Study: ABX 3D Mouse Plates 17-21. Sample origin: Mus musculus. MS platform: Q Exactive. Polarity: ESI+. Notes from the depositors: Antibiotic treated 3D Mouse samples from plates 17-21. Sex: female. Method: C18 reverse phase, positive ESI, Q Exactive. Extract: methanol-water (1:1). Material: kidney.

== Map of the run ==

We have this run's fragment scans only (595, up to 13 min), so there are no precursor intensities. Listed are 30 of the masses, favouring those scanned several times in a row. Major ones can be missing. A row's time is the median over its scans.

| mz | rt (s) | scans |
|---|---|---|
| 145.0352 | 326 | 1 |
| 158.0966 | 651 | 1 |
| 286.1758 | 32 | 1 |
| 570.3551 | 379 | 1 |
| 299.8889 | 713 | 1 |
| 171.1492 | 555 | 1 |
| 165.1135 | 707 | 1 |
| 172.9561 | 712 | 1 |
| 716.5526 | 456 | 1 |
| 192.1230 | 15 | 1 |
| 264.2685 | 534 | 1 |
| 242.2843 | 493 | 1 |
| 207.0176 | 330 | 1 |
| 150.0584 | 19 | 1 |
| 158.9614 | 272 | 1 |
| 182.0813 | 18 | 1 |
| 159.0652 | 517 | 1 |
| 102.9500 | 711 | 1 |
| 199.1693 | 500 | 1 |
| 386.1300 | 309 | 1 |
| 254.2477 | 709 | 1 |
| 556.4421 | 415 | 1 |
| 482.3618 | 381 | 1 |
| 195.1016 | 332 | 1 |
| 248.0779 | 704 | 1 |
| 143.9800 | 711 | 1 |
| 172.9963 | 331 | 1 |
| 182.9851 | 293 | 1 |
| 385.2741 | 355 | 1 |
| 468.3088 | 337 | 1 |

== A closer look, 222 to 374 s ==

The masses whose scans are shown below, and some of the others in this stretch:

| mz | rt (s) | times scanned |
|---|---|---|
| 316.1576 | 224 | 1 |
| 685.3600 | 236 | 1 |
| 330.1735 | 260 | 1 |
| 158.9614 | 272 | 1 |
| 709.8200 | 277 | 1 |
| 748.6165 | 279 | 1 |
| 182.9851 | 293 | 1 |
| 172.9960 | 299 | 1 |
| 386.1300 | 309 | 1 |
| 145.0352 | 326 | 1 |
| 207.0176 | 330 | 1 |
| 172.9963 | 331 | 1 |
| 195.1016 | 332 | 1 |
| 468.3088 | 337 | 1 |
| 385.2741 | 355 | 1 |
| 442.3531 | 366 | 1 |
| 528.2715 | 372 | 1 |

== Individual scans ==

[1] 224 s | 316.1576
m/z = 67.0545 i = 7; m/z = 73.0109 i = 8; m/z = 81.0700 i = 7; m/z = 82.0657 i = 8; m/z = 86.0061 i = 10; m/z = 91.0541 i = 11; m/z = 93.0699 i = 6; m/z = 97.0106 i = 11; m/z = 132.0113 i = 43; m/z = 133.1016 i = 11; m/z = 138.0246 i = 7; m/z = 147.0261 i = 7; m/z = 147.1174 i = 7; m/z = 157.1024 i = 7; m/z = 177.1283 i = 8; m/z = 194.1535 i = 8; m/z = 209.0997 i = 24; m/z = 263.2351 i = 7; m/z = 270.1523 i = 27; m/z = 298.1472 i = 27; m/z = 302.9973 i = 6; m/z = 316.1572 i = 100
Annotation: Ion formula probably C15H26NO4S+.
Peak formulas, by exact mass:
  67.0545 = C5H7+
  73.0109 = C3H5S+
  81.0700 = C6H9+
  82.0657 = C5H8N+
  86.0061 = C3H4NS+
  91.0541 = C7H7+
  93.0699 = C7H9+
  97.0106 = C5H5S+
  132.0113 = C4H6NO2S+
  133.1016 = C10H13+
  147.0261 = C9H7S+
  147.1174 = C11H15+
  177.1283 = C12H17O+
  194.1535 = C12H20NO+
  209.0997 = C12H17OS+
  270.1523 = C14H24NO2S+ (CH2O2 lost)
  298.1472 = C15H24NO3S+ (H2O lost)
  316.1572 = precursor

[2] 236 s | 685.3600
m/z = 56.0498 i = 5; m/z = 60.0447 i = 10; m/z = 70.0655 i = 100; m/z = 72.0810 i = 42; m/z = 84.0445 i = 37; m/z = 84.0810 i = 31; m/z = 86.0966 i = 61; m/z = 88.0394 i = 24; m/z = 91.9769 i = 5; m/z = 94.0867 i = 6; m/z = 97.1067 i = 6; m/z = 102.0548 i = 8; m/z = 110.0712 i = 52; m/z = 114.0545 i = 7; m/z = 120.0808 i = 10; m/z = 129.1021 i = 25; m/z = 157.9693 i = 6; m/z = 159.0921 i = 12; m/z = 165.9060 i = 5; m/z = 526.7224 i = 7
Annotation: Formula: undetermined. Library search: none.

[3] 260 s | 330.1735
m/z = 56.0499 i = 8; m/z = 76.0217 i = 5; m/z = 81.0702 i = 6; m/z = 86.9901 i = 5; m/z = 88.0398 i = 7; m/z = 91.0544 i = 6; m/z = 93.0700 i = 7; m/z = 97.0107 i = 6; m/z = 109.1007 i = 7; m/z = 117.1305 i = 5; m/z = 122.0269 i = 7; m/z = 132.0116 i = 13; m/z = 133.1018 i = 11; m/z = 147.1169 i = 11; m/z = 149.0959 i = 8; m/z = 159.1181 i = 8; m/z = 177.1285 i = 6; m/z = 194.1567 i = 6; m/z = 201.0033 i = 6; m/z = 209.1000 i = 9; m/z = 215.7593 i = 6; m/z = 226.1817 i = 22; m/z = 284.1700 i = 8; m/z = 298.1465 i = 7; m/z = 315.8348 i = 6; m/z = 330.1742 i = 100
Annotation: Ion formula probably C16H28NO4S+.
Peak formulas, by exact mass:
  56.0499 = C3H6N+
  76.0217 = C2H6NS+
  81.0702 = C6H9+
  86.9901 = C3H3OS+
  88.0398 = C3H6NO2+
  91.0544 = C7H7+
  93.0700 = C7H9+
  97.0107 = C5H5S+
  109.1007 = C8H13+
  122.0269 = C3H8NO2S+
  132.0116 = C4H6NO2S+
  133.1018 = C10H13+
  147.1169 = C11H15+
  149.0959 = C10H13O+
  209.1000 = C12H17OS+
  298.1465 = C15H24NO3S+ (CH4O lost)
  330.1742 = precursor

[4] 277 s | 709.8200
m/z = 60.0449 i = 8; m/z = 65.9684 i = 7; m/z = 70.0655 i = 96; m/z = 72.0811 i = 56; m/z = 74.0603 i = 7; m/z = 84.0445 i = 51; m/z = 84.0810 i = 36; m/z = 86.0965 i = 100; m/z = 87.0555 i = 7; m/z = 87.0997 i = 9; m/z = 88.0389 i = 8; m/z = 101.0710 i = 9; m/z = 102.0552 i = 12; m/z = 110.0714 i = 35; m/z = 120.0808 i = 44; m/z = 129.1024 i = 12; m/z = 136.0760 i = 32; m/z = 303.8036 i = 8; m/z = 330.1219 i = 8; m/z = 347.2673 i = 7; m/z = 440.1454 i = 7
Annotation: Formula: undetermined. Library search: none.

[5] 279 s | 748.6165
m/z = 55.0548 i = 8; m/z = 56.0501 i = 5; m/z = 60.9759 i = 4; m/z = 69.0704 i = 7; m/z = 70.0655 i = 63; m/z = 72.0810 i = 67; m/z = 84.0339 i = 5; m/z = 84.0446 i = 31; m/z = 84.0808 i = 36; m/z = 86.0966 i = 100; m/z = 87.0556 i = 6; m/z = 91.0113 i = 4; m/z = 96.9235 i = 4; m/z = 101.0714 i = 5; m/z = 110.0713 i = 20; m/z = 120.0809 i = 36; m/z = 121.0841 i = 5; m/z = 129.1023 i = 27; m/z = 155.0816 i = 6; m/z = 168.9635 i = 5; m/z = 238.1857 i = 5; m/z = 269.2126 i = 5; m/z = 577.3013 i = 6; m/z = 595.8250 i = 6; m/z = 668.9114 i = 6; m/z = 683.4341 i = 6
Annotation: Formula: undetermined. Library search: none.

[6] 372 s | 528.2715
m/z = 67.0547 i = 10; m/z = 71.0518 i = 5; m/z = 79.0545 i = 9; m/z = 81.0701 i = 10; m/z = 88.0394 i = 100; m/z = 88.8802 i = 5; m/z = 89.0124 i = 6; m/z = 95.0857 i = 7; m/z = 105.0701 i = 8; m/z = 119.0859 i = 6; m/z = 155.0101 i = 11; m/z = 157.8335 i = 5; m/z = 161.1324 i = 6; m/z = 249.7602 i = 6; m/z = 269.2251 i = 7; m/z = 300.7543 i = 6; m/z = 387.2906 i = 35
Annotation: Ion formula probably C26H43NO8P+. Another ion of the same compound would help confirm this.
Peak formulas, by exact mass:
  67.0547 = C5H7+
  79.0545 = C6H7+
  81.0701 = C6H9+
  88.0394 = C3H6NO2+
  95.0857 = C7H11+
  105.0701 = C8H9+
  119.0859 = C9H11+
  155.0101 = C3H8O5P+
  161.1324 = C12H17+
  387.2906 = C25H39O3+

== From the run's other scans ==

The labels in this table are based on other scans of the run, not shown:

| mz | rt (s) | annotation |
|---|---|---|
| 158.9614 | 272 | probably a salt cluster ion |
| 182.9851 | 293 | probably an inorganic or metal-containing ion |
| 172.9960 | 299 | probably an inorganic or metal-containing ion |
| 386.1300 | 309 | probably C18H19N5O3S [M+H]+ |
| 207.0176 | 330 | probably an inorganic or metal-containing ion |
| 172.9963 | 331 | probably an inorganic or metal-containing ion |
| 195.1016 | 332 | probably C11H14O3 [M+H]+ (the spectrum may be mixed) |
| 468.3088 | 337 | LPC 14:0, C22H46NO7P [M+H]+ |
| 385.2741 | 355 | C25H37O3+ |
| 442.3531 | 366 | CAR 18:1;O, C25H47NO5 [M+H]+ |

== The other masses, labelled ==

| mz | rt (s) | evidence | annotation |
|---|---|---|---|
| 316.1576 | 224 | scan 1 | tentatively C15H26NO4S+ |
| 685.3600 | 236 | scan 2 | no label |
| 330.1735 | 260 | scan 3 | tentatively C16H28NO4S+ |
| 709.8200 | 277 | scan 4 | no label |
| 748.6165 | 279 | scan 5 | no label |
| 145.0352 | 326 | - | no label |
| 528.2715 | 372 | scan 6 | tentatively C26H43NO8P+ |